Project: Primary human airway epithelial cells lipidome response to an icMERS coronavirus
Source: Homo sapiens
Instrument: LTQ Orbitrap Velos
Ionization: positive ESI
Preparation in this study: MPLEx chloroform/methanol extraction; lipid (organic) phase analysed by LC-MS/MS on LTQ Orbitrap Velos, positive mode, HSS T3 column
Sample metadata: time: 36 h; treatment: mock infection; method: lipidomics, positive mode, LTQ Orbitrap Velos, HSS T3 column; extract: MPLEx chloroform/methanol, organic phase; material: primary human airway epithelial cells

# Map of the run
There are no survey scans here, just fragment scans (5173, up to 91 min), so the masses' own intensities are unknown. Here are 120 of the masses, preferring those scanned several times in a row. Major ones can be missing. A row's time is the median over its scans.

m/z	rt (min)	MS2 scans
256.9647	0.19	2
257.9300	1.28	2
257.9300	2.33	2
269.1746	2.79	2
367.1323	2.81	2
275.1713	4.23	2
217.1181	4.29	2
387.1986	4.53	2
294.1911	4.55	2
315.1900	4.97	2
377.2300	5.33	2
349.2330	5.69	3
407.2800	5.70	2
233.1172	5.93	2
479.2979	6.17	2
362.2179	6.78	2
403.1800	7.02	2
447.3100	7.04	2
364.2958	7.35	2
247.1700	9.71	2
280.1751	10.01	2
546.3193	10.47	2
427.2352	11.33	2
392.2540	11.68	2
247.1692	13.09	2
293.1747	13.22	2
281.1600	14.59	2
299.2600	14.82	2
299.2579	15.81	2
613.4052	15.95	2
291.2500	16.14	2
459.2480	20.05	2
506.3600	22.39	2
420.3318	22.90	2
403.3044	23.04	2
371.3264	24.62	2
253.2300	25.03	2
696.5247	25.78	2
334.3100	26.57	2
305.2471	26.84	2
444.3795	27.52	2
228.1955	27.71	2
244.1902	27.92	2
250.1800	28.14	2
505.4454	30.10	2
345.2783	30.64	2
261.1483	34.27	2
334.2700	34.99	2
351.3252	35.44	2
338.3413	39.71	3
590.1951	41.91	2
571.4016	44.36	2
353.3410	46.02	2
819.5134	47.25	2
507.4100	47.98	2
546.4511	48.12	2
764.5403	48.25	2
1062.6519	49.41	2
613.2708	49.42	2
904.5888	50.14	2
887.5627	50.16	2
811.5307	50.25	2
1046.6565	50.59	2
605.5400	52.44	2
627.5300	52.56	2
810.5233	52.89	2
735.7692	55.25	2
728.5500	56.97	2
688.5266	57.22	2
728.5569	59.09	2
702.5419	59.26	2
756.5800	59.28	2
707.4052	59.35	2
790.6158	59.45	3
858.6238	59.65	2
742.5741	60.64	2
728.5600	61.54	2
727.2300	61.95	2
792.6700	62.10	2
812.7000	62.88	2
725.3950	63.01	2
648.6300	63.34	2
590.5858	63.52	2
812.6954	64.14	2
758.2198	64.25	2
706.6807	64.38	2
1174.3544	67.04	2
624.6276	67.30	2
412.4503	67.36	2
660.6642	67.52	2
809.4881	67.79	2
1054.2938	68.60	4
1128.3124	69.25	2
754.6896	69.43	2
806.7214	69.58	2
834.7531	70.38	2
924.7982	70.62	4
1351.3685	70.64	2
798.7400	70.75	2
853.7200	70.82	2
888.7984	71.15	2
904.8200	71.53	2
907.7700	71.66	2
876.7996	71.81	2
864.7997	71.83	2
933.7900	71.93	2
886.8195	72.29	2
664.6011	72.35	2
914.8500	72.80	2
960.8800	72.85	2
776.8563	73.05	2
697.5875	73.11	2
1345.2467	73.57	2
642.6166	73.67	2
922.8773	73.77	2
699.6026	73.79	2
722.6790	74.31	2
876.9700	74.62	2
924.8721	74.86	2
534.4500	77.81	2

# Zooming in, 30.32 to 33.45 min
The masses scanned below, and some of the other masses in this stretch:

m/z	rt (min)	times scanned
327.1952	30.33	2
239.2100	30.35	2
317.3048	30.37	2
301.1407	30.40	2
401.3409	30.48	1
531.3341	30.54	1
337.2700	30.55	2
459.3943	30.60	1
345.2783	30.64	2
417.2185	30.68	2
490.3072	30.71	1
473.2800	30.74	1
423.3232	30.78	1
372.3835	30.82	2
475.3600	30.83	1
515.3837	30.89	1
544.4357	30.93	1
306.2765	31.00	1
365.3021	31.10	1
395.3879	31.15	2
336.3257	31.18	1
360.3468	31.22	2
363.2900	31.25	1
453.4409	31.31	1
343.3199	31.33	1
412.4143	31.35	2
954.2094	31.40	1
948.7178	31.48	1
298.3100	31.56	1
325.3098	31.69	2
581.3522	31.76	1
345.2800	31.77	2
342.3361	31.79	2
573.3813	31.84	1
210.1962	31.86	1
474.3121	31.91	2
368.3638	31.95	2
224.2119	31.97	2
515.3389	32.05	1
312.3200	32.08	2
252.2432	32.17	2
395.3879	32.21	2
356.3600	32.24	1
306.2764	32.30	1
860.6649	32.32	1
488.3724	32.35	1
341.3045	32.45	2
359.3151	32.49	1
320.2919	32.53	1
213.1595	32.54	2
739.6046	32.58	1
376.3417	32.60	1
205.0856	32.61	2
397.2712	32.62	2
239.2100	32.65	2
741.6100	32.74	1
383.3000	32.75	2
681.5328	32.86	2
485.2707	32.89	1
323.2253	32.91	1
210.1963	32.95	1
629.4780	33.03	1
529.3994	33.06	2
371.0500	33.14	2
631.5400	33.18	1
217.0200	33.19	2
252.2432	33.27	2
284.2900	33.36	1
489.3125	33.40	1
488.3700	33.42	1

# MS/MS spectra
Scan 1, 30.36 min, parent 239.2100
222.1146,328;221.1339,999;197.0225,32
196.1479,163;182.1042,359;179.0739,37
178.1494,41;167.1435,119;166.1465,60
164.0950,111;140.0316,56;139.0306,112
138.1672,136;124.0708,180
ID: Ion formula C14H27N2O+; adduct and structure open. This scan alone may not settle the call. Some main peaks are unassigned, so the spectrum may be mixed.

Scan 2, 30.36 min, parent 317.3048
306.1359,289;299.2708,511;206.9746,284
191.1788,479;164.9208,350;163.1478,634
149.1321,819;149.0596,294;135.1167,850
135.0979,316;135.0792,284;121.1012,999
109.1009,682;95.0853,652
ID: Tentatively the lipid MG O-16:0 (C19H40O3, [M+H]+).

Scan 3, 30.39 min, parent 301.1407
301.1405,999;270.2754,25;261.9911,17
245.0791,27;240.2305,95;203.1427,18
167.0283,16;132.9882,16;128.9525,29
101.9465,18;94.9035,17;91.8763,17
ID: Mass differences fit C4H8 to 245.0791. C16H22NaO4+; most likely C16H22O4 as [M+Na]+. No structure assigned.

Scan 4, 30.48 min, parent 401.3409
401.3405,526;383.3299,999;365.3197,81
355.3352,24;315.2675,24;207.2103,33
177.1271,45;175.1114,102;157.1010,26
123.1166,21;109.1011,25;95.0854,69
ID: Ion formula C27H45O2+; adduct and structure open.

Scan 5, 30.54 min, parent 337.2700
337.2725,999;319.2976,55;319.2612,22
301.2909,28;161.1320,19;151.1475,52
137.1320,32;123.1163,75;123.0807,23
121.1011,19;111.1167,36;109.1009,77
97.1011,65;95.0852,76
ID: Ion formula probably C21H37O3+.

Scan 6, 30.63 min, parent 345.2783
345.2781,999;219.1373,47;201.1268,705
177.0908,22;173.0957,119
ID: Ion formula C23H37O2+; adduct and structure open.

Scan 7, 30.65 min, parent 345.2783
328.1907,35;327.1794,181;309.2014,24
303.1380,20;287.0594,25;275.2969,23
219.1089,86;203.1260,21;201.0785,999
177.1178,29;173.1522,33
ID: Ion formula C23H37O2+; adduct and structure open. This scan alone may not settle the call. Some main peaks are unassigned, so the spectrum may be mixed.

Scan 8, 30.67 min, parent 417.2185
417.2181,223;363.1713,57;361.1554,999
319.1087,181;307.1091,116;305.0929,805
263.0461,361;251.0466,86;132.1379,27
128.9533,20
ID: Mass differences fit C4H8 to 361.1554. Tentative formulas, best first: C24H34O4P+, score 0.22.

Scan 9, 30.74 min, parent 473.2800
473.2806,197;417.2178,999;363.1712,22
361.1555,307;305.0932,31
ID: C28H42O4P+; most likely C28H41O4P as [M+H]+. No structure assigned. Class: Organic phosphoric acids and derivatives.
Structure candidates for C28H41O4P [M+H]+, most likely first:
CC(C)(C)c1cc2c(c(C(C)(C)C)c1)OP(=O)(O)Oc1c-2cc(C(C)(C)C)cc1C(C)(C)C, p=0.49
CCCc1cc2c(c(C(C)(C)C)c1)OP(=O)(O)Oc1c(cc(CCC)cc1C(C)(C)C)CC2, p=0.03
other, p=0.48

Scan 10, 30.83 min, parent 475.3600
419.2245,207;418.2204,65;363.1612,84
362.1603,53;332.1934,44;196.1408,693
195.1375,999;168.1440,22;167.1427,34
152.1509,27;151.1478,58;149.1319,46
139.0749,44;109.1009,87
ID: Low-mass fragments fit 151.1478 C11H19+, 109.1009 C8H13+.

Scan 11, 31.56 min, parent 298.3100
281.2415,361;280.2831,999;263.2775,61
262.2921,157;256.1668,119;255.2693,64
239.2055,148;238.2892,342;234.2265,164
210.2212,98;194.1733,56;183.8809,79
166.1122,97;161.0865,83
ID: Ion formula probably C19H40NO+.

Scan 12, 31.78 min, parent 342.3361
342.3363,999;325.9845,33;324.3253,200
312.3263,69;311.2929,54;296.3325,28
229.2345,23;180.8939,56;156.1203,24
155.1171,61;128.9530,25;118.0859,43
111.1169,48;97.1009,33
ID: Ion formula C21H44NO2+; adduct and structure open.

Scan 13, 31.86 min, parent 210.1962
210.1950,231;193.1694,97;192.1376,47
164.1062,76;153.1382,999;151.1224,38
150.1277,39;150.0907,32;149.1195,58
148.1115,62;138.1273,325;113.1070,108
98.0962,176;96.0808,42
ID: C12H24N3+; most likely C12H23N3 as [M+H]+. No structure assigned.

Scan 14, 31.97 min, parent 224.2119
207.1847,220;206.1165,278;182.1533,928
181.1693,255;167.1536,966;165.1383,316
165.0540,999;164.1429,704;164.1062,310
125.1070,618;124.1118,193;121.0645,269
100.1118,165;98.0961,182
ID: Mass differences fit NH3 to 207.1847, C3H9N to 165.1383. C13H26N3+; most likely C13H25N3 as [M+H]+. No structure assigned.
Structure candidates for C13H25N3 [M+H]+, most likely first:
CC(C)C1N2CC3(C)CN1CC(C)(C2)C3N, p=0.11
other, p=0.89

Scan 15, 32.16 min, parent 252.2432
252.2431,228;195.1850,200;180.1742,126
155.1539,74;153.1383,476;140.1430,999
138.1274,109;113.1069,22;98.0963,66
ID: C15H30N3+; most likely C15H29N3 as [M+H]+. No structure assigned.

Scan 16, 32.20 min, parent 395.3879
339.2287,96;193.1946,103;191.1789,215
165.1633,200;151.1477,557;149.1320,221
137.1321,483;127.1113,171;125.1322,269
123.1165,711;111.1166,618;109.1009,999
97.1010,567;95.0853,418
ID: C26H51O2+; most likely C26H50O2 as [M+H]+. No structure assigned.

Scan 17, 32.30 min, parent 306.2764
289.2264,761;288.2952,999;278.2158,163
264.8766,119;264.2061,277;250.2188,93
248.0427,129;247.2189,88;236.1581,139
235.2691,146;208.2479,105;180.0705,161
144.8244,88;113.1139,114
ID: Ion formula probably C18H37NNaO+. This ion alone may not settle the call. Some main peaks are unassigned, so the spectrum may be mixed.

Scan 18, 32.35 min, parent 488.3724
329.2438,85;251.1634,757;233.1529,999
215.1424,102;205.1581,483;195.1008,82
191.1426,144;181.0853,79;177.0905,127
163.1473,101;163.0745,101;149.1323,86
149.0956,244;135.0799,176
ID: Ion formula C30H50NO4+; adduct and structure open.

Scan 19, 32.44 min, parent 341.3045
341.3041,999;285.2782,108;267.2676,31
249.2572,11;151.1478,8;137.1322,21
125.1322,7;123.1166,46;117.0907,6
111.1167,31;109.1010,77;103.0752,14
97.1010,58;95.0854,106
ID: Ion formula C21H41O3+; adduct and structure open.

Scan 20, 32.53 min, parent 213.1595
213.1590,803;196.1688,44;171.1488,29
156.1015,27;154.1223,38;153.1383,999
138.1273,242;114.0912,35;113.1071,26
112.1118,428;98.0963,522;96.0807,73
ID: C11H21N2O2+; most likely C11H20N2O2 as [M+H]+. No structure assigned.

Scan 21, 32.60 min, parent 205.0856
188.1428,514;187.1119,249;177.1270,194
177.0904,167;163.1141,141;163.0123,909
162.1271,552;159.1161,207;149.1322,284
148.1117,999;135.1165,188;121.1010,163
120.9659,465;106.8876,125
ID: Mass differences fit CO to 177.0904. Ion formula probably C12H13O3+. The call may need more than this one scan.

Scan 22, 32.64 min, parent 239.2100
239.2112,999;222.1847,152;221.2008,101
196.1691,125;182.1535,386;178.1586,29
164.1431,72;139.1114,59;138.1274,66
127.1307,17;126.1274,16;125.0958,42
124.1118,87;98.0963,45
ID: Ion formula C14H27N2O+; adduct and structure open.

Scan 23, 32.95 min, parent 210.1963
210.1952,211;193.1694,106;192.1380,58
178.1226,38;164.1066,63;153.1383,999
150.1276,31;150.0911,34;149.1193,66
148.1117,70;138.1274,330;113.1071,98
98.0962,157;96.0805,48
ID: C12H24N3+; most likely C12H23N3 as [M+H]+. No structure assigned.

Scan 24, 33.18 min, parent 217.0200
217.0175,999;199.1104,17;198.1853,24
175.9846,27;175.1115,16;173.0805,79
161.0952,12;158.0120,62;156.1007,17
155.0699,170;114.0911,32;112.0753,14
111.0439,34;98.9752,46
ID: Unknown.

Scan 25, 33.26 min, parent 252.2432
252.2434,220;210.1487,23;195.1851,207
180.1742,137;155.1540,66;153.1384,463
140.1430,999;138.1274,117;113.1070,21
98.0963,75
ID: C15H30N3+; most likely C15H29N3 as [M+H]+. No structure assigned.

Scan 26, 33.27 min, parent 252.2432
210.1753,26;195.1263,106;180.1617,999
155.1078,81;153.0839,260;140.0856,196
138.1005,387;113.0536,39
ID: C15H30N3+; most likely C15H29N3 as [M+H]+. No structure assigned. This scan alone may not settle the call.

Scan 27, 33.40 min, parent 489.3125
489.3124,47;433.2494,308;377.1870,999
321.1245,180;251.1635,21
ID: C29H46O4P+; most likely C29H45O4P as [M+H]+. No structure assigned.
Structure candidates for C29H45O4P [M+H]+, most likely first:
bis(2,4-ditert-butylphenyl) methyl phosphate, COP(=O)(Oc1ccc(C(C)(C)C)cc1C(C)(C)C)Oc1ccc(C(C)(C)C)cc1C(C)(C)C, p=0.33
other, p=0.67

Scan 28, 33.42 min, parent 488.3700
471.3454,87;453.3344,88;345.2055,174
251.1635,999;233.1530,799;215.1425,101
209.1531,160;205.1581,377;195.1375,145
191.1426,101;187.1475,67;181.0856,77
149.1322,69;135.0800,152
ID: C30H50NO4+; most likely C30H46O4 as [M+NH4]+. No structure assigned.

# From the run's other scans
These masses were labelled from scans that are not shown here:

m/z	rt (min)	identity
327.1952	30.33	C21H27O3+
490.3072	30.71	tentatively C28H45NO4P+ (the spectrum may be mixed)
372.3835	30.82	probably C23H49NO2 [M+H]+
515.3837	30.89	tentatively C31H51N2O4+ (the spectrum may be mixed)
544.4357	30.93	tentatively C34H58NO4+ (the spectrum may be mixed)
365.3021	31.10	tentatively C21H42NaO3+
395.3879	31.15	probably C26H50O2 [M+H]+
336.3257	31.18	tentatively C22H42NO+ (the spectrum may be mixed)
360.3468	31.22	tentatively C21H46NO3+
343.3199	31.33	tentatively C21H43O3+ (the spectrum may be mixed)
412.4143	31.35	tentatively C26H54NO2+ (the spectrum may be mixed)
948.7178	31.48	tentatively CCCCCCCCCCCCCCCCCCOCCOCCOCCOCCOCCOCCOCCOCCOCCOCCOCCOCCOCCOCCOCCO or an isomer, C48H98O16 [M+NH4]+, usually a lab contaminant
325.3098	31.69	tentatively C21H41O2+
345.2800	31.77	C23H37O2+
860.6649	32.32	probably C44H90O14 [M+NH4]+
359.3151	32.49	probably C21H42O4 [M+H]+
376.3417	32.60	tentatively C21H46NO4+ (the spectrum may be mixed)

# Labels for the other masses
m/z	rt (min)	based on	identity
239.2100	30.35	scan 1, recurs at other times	probably C14H27N2O+ (the spectrum may be mixed) (perhaps background, or a peak's tail)
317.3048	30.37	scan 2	tentatively MG O-16:0, C19H40O3 [M+H]+
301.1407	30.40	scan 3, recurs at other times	probably C16H22O4 [M+Na]+ (perhaps background, or a peak's tail)
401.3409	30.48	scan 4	C27H45O2+
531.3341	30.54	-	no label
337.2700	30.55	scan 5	tentatively C21H37O3+
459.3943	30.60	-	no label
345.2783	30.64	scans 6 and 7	C23H37O2+
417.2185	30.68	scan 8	no label
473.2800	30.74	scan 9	probably C28H41O4P [M+H]+
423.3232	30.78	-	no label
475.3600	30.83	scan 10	no label
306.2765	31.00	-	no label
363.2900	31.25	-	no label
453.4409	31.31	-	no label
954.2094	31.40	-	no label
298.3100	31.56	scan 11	tentatively C19H40NO+
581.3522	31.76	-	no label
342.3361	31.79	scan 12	C21H44NO2+
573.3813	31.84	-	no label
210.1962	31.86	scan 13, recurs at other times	probably C12H23N3 [M+H]+ (perhaps background, or a peak's tail)
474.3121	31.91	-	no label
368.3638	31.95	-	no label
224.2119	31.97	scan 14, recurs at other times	probably C13H25N3 [M+H]+ (perhaps background, or a peak's tail)
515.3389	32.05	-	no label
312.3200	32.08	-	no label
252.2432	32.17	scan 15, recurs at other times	probably C15H29N3 [M+H]+ (perhaps background, or a peak's tail)
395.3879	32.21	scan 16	probably C26H50O2 [M+H]+
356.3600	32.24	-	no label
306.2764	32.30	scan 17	tentatively C18H37NNaO+ (the spectrum may be mixed)
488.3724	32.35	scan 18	C30H50NO4+
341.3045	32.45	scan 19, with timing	probably [M+H-H2O]+ of the molecule that gives 359.3151 (C21H42O4)
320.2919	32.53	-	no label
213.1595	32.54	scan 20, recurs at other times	probably C11H20N2O2 [M+H]+ (perhaps background, or a peak's tail)
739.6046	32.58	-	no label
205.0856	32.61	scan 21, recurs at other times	tentatively C12H13O3+ (perhaps background, or a peak's tail)
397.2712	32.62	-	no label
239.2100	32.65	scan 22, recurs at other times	C14H27N2O+ (perhaps background, or a peak's tail)
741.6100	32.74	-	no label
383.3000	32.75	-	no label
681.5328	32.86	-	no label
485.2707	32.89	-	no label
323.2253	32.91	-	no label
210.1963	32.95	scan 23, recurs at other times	probably C12H23N3 [M+H]+ (perhaps background, or a peak's tail)
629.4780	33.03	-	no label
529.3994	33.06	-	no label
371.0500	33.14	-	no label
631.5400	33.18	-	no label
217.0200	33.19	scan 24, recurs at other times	no label (perhaps background, or a peak's tail)
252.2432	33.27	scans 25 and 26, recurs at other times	probably C15H29N3 [M+H]+ (perhaps background, or a peak's tail)
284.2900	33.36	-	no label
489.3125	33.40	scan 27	probably C29H45O4P [M+H]+
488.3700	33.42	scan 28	probably C30H46O4 [M+NH4]+

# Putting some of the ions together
- At 32.49 min, 2 masses probably come from one molecule, C21H42O4: 359.3151 [M+H]+ and 341.3045 [M+H-H2O]+.